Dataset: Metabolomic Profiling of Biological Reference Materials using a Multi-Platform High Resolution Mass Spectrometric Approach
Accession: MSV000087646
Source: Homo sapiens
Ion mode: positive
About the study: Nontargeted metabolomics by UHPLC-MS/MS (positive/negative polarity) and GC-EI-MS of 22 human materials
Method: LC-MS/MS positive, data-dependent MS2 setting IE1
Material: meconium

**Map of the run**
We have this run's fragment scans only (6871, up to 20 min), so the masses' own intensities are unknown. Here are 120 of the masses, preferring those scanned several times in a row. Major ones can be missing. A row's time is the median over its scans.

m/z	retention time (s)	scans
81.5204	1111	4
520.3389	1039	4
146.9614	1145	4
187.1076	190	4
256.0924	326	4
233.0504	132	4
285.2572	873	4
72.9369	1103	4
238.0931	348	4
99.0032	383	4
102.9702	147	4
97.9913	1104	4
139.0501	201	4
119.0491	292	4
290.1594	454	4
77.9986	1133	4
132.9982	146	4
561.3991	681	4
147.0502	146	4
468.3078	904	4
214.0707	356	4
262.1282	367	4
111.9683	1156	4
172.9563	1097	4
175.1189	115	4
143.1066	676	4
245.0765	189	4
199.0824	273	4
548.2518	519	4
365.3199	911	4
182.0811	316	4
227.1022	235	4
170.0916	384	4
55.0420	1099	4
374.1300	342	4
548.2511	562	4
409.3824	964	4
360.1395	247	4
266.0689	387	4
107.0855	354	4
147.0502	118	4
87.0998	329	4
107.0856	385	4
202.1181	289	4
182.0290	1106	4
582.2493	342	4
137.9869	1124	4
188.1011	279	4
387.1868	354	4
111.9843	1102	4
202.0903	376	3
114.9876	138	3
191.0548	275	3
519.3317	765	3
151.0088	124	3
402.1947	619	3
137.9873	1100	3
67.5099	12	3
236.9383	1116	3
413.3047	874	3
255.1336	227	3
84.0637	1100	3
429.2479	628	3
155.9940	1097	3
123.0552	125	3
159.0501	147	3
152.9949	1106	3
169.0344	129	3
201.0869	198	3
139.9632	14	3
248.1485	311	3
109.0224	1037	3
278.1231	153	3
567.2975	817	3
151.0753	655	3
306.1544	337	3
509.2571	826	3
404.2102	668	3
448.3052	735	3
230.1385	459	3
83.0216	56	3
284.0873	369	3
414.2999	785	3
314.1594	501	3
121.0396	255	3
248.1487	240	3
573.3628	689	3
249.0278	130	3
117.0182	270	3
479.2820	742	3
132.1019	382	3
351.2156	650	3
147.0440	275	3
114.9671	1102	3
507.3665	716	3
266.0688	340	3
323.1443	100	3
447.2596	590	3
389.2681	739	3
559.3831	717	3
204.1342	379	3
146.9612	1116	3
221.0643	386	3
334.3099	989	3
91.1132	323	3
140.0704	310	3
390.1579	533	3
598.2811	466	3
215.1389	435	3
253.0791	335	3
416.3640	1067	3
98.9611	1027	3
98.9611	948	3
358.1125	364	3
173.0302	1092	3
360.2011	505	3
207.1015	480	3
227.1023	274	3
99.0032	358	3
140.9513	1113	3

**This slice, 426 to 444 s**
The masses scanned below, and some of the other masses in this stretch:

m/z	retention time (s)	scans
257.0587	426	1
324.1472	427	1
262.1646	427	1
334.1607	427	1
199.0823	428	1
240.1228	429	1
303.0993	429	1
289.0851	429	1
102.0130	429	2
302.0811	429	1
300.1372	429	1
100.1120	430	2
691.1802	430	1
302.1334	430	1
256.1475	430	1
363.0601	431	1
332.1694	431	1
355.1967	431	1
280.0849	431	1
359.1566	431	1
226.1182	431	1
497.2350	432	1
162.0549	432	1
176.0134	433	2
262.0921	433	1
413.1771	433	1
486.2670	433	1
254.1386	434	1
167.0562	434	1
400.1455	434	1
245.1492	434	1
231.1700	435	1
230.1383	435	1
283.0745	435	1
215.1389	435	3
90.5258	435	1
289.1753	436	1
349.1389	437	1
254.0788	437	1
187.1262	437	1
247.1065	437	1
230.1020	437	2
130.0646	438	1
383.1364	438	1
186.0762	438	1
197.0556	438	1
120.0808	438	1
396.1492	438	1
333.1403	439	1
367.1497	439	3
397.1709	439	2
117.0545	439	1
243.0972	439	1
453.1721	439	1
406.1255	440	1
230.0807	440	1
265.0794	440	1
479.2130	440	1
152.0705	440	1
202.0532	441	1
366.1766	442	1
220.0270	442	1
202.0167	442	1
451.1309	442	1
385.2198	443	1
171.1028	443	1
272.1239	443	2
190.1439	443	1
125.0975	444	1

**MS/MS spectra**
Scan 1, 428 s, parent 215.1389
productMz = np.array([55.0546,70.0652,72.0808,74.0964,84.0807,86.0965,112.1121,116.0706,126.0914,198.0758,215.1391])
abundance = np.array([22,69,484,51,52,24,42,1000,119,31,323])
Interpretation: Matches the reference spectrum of Valylproline. Formula C10H18N2O3, ion [M+H]+, structure CC(C)C(N)C(=O)N1CCCC1C(=O)O. Belongs to Organic acids and derivatives > Carboxylic acids and derivatives.
Assigned peaks:
55.0546 C4H7+
70.0652 C4H8N+ pyrrolinium (proline/pyrrolidine immonium)
72.0808 C4H10N+ valine immonium
84.0807 C5H10N+
86.0965 C5H12N+
116.0706 C5H10NO2+ from *N1CCCC1C(=O)O
215.1391 precursor

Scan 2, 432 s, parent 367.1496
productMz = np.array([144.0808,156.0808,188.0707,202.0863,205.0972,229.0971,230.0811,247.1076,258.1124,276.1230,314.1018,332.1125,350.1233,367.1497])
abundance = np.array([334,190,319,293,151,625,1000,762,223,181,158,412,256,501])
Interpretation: [M+H]+ of C17H22N2O7; probably 1-beta-D-Glucopyranosyl-L-tryptophan, NC(Cc1cn(C2OC(CO)C(O)C(O)C2O)c2ccccc12)C(=O)O or a near isomer.
Assigned peaks:
144.0808 C10H10N+
156.0808 C11H10N+
188.0707 C11H10NO2+
202.0863 C12H12NO2+
205.0972 C11H13N2O2+
229.0971 C13H13N2O2+
230.0811 C13H12NO3+
247.1076 C13H15N2O3+
258.1124 C15H16NO3+
276.1230 C15H18NO4+
314.1018 C17H16NO5+
332.1125 C17H18NO6+
350.1233 C17H20NO7+
367.1497 precursor

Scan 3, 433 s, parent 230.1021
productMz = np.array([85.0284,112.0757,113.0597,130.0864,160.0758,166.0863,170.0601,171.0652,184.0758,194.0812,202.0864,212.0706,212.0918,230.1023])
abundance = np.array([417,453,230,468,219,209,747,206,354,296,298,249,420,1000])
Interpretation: Mass differences fit H2O to 212.0918, 2 H2O to 194.0812, CH2O2 + H2O to 166.0863. Low-mass fragments fit 166.0863 C9H12NO2+, 130.0864 C6H12NO2+, 113.0597 C6H9O2+, 112.0757 C6H10NO+, 85.0284 C4H5O2+.

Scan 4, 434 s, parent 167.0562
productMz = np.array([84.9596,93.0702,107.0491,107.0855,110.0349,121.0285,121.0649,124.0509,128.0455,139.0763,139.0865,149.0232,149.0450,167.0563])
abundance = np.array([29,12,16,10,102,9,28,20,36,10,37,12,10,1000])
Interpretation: Ion C6H7N4O2+, likely [M+H]+ of C6H6N4O2; structure open.
Assigned peaks:
110.0349 C4H4N3O+
124.0509 C5H6N3O+
128.0455 C4H6N3O2+
149.0450 C6H5N4O+
167.0563 precursor
Chance of each structure for C6H6N4O2 [M+H]+:
1-Methylxanthine, Cn1c(=O)[nH]c2nc[nH]c2c1=O: 0.29
not listed: 0.71

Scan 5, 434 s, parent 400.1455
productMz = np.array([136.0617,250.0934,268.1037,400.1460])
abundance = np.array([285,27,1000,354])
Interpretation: Ion C15H22N5O8+, likely [M+H]+ of C15H21N5O8; structure open.
Assigned peaks:
136.0617 C5H6N5+
268.1037 C10H14N5O4+
400.1460 precursor
Chance of each structure for C15H21N5O8 [M+H]+:
OCC1OC(Nc2ncnc3c2ncn3C2OC(CO)C(O)C2O)C(O)C1O: 0.17
Nc1ncnc2c1ncn2C1OC(COC2OC(CO)C(O)C2O)C(O)C1O: 0.04
not listed: 0.79

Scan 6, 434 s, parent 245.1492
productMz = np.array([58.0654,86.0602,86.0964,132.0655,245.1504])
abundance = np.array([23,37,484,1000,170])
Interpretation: [M+H]+ of C11H20N2O4; probably CC(C)CC(N)C(=O)N1CC(O)CC1C(=O)O or a near isomer. Class: Carboxylic acids and derivatives.
Assigned peaks:
86.0964 C5H12N+
132.0655 C5H10NO3+
245.1504 precursor

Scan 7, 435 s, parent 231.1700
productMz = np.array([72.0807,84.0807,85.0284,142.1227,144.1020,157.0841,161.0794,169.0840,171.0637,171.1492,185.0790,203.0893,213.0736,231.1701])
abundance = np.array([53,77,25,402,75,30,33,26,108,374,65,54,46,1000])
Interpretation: Ion C11H23N2O3+, likely [M+H]+ of C11H22N2O3; structure open. Class: Carboxylic acids and derivatives.
Assigned peaks:
72.0807 C4H10N+
84.0807 C5H10N+
85.0284 C4H5O2+
142.1227 C8H16NO+
144.1020 C7H14NO2+
171.1492 C9H19N2O+
231.1701 precursor

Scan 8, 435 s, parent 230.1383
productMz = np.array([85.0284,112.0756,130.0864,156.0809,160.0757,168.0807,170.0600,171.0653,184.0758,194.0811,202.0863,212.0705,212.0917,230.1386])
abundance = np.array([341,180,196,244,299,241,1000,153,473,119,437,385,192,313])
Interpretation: Low-mass fragments fit 130.0864 C6H12NO2+, 112.0756 C6H10NO+, 85.0284 C4H5O2+.

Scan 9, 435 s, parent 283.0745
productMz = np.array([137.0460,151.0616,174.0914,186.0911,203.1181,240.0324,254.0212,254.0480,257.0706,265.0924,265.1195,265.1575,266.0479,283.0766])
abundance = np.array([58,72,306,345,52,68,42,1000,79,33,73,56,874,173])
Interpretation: Composition C12H15N2O4S+; not identified further.
Assigned peaks:
174.0914 C11H12NO+
186.0911 C12H12NO+
203.1181 C12H15N2O+
240.0324 C10H10NO4S+
254.0480 C11H12NO4S+
266.0479 C12H12NO4S+
283.0766 precursor

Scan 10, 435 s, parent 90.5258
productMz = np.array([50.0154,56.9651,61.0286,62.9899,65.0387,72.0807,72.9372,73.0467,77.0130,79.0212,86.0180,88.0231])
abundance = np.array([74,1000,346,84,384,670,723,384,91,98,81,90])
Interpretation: Not annotated.

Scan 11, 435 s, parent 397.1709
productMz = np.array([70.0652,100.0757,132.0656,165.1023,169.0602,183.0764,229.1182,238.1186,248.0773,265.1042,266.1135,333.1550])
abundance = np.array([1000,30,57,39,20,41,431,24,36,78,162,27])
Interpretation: Ion C17H25N4O7+, likely [M+H]+ of C17H24N4O7; structure open.
Assigned peaks:
70.0652 C4H8N+
132.0656 C5H10NO3+
183.0764 C8H11N2O3+
229.1182 C10H17N2O4+
266.1135 C12H16N3O4+
Chance of each structure for C17H24N4O7 [M+H]+:
O=C1CCC(C(=O)NCC(=O)N2CCCC2C(=O)N2CC(O)CC2C(=O)O)N1 (in silico): 0.17
not listed: 0.83

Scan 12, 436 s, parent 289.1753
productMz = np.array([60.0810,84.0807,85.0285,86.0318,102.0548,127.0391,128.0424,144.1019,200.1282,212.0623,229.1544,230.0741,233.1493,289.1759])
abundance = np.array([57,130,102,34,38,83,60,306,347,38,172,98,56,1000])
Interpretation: Ion C13H25N2O5+, likely [M+H]+ of C13H24N2O5; structure open. Class: Carboxylic acids and derivatives. This scan alone may not settle the call.
Assigned peaks:
60.0810 C3H10N+
84.0807 C5H10N+
85.0285 C4H5O2+
102.0548 C4H8NO2+
127.0391 C6H7O3+
144.1019 C7H14NO2+
200.1282 C10H18NO3+
229.1544 C11H21N2O3+
233.1493 C10H21N2O4+
289.1759 precursor

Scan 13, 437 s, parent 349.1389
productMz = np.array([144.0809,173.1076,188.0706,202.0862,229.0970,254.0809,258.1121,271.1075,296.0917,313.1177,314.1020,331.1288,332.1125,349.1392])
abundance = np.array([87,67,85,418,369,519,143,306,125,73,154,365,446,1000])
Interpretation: Elutes with scan 2, and the two masses fit one molecule, C17H22N2O7, as [M+H]+ there and [M+H-H2O]+ here. That would make the ion C17H21N2O6+.
Assigned peaks:
144.0809 C10H10N+
173.1076 C11H13N2+
188.0706 C11H10NO2+
202.0862 C12H12NO2+
229.0970 C13H13N2O2+
254.0809 C15H12NO3+
258.1121 C15H16NO3+
271.1075 C15H15N2O3+
296.0917 C17H14NO4+
313.1177 C17H17N2O4+
314.1020 C17H16NO5+
331.1288 C17H19N2O5+
332.1125 C17H18NO6+
349.1392 precursor
Chance of each structure for C17H22N2O7 [M+H-H2O]+:
Tryptophan 2-C-mannoside, NC(Cc1c(C2OC(CO)C(O)C(O)C2O)[nH]c2ccccc12)C(=O)O: 0.16
1-beta-D-Glucopyranosyl-L-tryptophan, NC(Cc1cn(C2OC(CO)C(O)C(O)C2O)c2ccccc12)C(=O)O: 0.05
not listed: 0.79

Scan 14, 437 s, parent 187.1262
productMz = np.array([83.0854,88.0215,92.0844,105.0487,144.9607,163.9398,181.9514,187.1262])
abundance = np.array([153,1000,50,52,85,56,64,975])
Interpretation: Likely 3-cyclohexyl-1,1-dimethylthiourea, CN(C)C(=S)NC1CCCCC1 (C9H18N2S, [M+H]+).
Assigned peaks:
83.0854 C6H11+ from *C1CCCCC1
88.0215 C3H6NS+
105.0487 C3H9N2S+
187.1262 precursor
Chance of each structure for C9H18N2S [M+H]+:
3-cyclohexyl-1,1-dimethylthiourea, CN(C)C(=S)NC1CCCCC1: 0.74
not listed: 0.26

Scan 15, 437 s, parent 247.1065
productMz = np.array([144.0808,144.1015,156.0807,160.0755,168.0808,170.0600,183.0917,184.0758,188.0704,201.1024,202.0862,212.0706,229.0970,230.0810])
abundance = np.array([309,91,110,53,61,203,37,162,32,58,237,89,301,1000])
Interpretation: Mass differences fit NH3 to 230.0810, H2O to 229.0970, CH3NO to 202.0862. Low-mass fragments fit 156.0807 C11H10N+, 144.1015 C7H14NO2+, 144.0808 C10H10N+. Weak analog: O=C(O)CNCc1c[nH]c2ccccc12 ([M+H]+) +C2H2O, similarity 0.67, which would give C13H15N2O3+.

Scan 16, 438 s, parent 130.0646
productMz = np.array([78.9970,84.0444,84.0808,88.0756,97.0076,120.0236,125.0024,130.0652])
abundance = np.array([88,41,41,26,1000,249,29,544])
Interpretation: Composition C9H8N+; not identified further. Some main peaks are unassigned, so the spectrum may be mixed.

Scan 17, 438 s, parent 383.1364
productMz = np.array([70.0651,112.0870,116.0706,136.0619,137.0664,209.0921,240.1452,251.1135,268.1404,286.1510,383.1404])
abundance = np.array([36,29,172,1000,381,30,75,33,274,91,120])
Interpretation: Low-mass fragments fit 136.0619 C5H6N5+, 116.0706 C5H10NO2+. Often a marker: 136.0619 (protonated adenine); isomers are possible.

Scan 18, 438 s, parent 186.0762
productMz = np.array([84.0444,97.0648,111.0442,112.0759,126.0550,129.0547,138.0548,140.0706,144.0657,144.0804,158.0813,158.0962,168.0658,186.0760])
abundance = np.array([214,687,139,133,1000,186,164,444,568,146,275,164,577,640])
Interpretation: Composition C8H12NO4+; not identified further.
Assigned peaks:
84.0444 C4H6NO+
97.0648 C6H9O+
111.0442 C6H7O2+
112.0759 C6H10NO+
126.0550 C6H8NO2+
129.0547 C6H9O3+
138.0548 C7H8NO2+
140.0706 C7H10NO2+
144.0657 C6H10NO3+
158.0813 C7H12NO3+
168.0658 C8H10NO3+
186.0760 precursor

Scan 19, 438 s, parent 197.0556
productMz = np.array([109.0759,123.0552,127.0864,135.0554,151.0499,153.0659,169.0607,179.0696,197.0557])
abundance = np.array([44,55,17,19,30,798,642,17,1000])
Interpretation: Ion C8H9N2O4+, likely [M+H]+ of C8H8N2O4; structure open.
Assigned peaks:
109.0759 C6H9N2+
123.0552 C6H7N2O+
153.0659 C7H9N2O2+
169.0607 C7H9N2O3+
197.0557 precursor

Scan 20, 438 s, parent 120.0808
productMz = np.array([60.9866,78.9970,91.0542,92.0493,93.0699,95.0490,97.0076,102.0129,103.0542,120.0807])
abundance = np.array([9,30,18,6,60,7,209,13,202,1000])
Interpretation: Composition C8H10N+; not identified further.
Assigned peaks:
91.0542 C7H7+
93.0699 C7H9+
103.0542 C8H7+
120.0807 precursor

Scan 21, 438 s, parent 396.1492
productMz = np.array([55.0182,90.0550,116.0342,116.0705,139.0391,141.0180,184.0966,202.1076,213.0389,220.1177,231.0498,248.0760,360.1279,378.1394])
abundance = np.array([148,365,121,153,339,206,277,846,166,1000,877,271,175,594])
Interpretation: Ion C15H26NO11+, likely [M+H]+ of C15H25NO11; structure open. Class: Organooxygen compounds.
Assigned peaks:
55.0182 C3H3O+
90.0550 C3H8NO2+
116.0342 C4H6NO3+
116.0705 C5H10NO2+
139.0391 C7H7O3+
141.0180 C6H5O4+
184.0966 C9H14NO3+
202.1076 C9H16NO4+
213.0389 C9H9O6+
220.1177 C9H18NO5+
231.0498 C9H11O7+
248.0760 C9H14NO7+
360.1279 C15H22NO9+
378.1394 C15H24NO10+

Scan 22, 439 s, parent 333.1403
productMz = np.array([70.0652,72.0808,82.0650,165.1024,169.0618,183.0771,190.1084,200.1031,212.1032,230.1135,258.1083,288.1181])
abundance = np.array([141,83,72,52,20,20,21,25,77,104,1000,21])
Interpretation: Elutes with scan 12, and the two masses fit one molecule, C13H24N2O5, as [M+H]+ there and [M+2Na-H]+ here. From this scan alone: Ion C12H21N4O7+, likely [M+H]+ of C12H20N4O7; structure open.
Assigned peaks:
70.0652 C4H8N+
72.0808 C4H10N+
82.0650 C5H8N+
165.1024 C9H13N2O+
212.1032 C9H14N3O3+
230.1135 C9H16N3O4+
258.1083 C10H16N3O5+

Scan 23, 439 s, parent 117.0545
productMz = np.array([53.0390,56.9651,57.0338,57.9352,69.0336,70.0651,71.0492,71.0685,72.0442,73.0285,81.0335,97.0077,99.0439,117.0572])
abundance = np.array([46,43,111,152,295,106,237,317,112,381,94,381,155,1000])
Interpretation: Mass differences fit H2O to 99.0439, 2 H2O to 81.0335, CH2O2 to 71.0492, C2H4O2 to 57.0338. Low-mass fragments fit 99.0439 C5H7O2+, 73.0285 C3H5O2+, 72.0442 C3H6NO+, 71.0492 C4H7O+, 69.0336 C4H5O+, 57.0338 C3H5O+, 53.0390 C4H5+.

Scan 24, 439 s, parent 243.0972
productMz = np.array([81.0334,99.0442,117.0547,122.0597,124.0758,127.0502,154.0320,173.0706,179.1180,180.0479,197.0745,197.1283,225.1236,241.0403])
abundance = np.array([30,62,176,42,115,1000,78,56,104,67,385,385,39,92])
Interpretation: Ion C10H15N2O5+, likely [M+H]+ of C10H14N2O5; structure open.
Assigned peaks:
99.0442 C5H7O2+
117.0547 C5H9O3+
122.0597 C7H8NO+
124.0758 C7H10NO+
127.0502 C5H7N2O2+
Chance of each structure for C10H14N2O5 [M+H]+:
Thymidine, Cc1cn(C2CC(O)C(CO)O2)c(=O)[nH]c1=O: 0.26
Cc1cn(C2CC(O)C(O)CO2)c(=O)[nH]c1=O: 0.04
Cc1cn(C2COC(CO)C2O)c(=O)[nH]c1=O: 0.04
not listed: 0.66

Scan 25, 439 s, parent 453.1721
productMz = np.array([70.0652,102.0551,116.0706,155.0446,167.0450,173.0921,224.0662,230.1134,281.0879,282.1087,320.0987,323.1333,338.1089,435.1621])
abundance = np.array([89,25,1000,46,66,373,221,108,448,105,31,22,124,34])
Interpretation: Candidate ion formulas, none certain: C18H25N6O8+, score 0.59. Top candidate: [M+H]+ of C18H24N6O8. Assuming C18H25N6O8+: assigned product ions: 338.1089 C13H16N5O6+, 282.1087 C12H16N3O5+, 281.0879 C11H13N4O5+, 230.1134 C9H16N3O4+, 224.0662 C9H10N3O4+, 173.0921 C7H13N2O3+, 167.0450 C7H7N2O3+, 155.0446 C6H7N2O3+, 116.0706 C5H10NO2+, 70.0652 C4H8N+.

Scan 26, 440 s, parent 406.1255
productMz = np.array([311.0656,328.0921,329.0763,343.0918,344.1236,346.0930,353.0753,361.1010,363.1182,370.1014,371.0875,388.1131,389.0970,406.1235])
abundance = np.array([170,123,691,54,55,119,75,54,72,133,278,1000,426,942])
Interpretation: Mass differences fit H2O + NH3 to 371.0875. Candidate ion formulas, none certain: C18H20N3O8+, score 0.39.

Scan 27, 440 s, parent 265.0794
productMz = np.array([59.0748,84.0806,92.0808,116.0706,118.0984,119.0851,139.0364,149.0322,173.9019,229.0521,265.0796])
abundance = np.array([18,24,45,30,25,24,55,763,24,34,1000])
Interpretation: Elutes with scan 24, and the two masses fit one molecule, C10H14N2O5, as [M+H]+ there and [M+Na]+ here. [M+Na]+ of C10H14N2O5; probably Thymidine, Cc1cn(C2CC(O)C(CO)O2)c(=O)[nH]c1=O or a near isomer. Class: Pyrimidine nucleosides.
Assigned peaks:
139.0364 C5H8NaO3+
149.0322 C5H6N2NaO2+
265.0796 precursor
Chance of each structure for C10H14N2O5 [M+Na]+:
Thymidine, Cc1cn(C2CC(O)C(CO)O2)c(=O)[nH]c1=O: 0.47
Cc1cn(C2OCC(O)C2CO)c(=O)nc1O: 0.04
not listed: 0.49

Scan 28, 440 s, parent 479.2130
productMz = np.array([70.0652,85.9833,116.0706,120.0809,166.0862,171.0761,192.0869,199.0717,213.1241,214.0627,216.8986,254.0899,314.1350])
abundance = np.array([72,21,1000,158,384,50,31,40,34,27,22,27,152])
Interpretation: Ion C22H31N4O8+, likely [M+H]+ of C22H30N4O8; structure open. Class: Polypeptides.
Assigned peaks:
70.0652 C4H8N+
116.0706 C5H10NO2+
120.0809 C8H10N+
166.0862 C9H12NO2+
171.0761 C7H11N2O3+
314.1350 C13H20N3O6+

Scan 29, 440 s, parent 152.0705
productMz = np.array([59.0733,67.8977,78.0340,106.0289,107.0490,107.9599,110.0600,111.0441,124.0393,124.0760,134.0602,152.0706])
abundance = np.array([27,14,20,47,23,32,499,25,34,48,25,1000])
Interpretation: Composition C8H10NO2+; not identified further.
Assigned peaks:
78.0340 C5H4N+
106.0289 C6H4NO+
107.0490 C7H7O+
110.0600 C6H8NO+
111.0441 C6H7O2+
124.0393 C6H6NO2+
124.0760 C7H10NO+
134.0602 C8H8NO+
152.0706 precursor

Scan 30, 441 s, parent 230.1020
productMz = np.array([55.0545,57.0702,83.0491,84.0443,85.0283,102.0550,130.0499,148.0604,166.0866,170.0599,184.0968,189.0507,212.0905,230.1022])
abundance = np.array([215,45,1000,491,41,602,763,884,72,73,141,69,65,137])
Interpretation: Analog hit: a known compound | CCCC=CC(=O)NC(CCC(=O)O)C(=O)O | [M+H]+ | delta -14.0157 | -CH2. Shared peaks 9, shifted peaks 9. That gives C10H15NO5 ([M+H]+). Treat the relationship as a lead only.
Assigned peaks:
55.0545 C4H7+
57.0702 C4H9+
83.0491 C5H7O+
84.0443 C4H6NO+
85.0283 C4H5O2+
102.0550 C4H8NO2+
130.0499 C5H8NO3+
148.0604 C5H10NO4+
166.0866 C9H12NO2+
184.0968 C9H14NO3+
230.1022 precursor

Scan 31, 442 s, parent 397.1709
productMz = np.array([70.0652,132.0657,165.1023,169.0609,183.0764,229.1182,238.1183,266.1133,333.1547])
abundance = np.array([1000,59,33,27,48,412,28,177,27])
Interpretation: Ion C17H25N4O7+, likely [M+H]+ of C17H24N4O7; structure open.
Assigned peaks:
70.0652 C4H8N+
132.0657 C5H10NO3+
183.0764 C8H11N2O3+
229.1182 C10H17N2O4+
266.1133 C12H16N3O4+
Chance of each structure for C17H24N4O7 [M+H]+:
O=C1CCC(C(=O)NCC(=O)N2CCCC2C(=O)N2CC(O)CC2C(=O)O)N1 (in silico): 0.17
not listed: 0.83

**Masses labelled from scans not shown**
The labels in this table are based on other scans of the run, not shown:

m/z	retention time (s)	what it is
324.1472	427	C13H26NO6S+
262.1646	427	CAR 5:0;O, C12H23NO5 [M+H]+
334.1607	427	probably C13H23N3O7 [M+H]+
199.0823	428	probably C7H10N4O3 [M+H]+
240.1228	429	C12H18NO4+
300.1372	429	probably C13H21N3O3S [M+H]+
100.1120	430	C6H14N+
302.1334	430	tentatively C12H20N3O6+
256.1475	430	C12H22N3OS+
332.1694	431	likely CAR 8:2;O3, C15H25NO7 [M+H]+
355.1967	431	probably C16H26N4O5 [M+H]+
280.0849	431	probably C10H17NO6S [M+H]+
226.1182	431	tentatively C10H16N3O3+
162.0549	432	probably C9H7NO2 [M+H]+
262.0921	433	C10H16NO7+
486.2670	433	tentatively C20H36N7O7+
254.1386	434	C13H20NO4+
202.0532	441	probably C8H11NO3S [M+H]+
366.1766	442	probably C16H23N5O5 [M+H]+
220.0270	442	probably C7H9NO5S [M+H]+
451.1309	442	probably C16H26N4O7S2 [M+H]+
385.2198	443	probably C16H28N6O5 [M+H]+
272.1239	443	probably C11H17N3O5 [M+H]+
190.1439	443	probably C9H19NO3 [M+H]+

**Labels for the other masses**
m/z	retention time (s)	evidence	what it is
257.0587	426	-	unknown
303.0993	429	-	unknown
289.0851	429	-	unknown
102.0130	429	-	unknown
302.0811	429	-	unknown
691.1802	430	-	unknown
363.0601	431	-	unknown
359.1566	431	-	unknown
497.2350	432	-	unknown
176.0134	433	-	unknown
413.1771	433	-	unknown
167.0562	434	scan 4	probably C6H6N4O2 [M+H]+
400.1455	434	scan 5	probably C15H21N5O8 [M+H]+
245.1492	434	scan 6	likely CC(C)CC(N)C(=O)N1CC(O)CC1C(=O)O or an isomer, C11H20N2O4 [M+H]+
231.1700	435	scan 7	probably C11H22N2O3 [M+H]+
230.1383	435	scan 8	unknown
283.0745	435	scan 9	C12H15N2O4S+
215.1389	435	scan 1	putatively Valylproline, C10H18N2O3 [M+H]+
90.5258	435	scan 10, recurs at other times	unknown (perhaps background, or a peak's tail)
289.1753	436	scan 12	probably C13H24N2O5 [M+H]+
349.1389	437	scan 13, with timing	probably [M+H-H2O]+ of the molecule that gives 367.1497 (likely 1-beta-D-Glucopyranosyl-L-tryptophan or an isomer)
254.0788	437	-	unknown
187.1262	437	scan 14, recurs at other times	likely 3-cyclohexyl-1,1-dimethylthiourea, C9H18N2S [M+H]+ (perhaps background, or a peak's tail)
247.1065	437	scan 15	unknown
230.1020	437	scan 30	probably C10H15NO5 [M+H]+
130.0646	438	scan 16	probably C9H8N+ (the spectrum may be mixed)
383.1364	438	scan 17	unknown
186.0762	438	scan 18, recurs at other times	C8H12NO4+ (perhaps background, or a peak's tail)
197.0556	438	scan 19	probably C8H8N2O4 [M+H]+
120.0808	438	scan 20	C8H10N+
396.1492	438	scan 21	probably C15H25NO11 [M+H]+
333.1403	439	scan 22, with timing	probably C12H20N4O7 [M+H]+, though it may just be [M+2Na-H]+ of the molecule that gives 289.1753 (C13H24N2O5)
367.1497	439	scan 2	likely 1-beta-D-Glucopyranosyl-L-tryptophan or an isomer, C17H22N2O7 [M+H]+
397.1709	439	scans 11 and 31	probably C17H24N4O7 [M+H]+
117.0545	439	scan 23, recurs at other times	unknown (perhaps background, or a peak's tail)
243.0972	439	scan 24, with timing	probably [M+H]+ of the molecule that gives 265.0794 (likely Thymidine or an isomer)
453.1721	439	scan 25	unknown
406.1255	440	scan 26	unknown
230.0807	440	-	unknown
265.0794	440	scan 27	likely Thymidine or an isomer, C10H14N2O5 [M+Na]+
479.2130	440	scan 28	probably C22H30N4O8 [M+H]+
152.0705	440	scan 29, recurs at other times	C8H10NO2+ (perhaps background, or a peak's tail)
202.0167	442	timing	probably [M+H-H2O]+ of the molecule that gives 220.0270 (C7H9NO5S)
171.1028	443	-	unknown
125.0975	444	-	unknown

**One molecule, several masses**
- At 439 s, 2 masses probably come from one molecule, likely 1-beta-D-Glucopyranosyl-L-tryptophan or an isomer (C17H22N2O7): 367.1497 [M+H]+ and 349.1389 [M+H-H2O]+.
- At 440 s, 2 masses probably come from one molecule, likely Thymidine or an isomer (C10H14N2O5): 265.0794 [M+Na]+ and 243.0972 [M+H]+.
- At 442 s, 2 masses probably come from one molecule, C7H9NO5S: 220.0270 [M+H]+ and 202.0167 [M+H-H2O]+.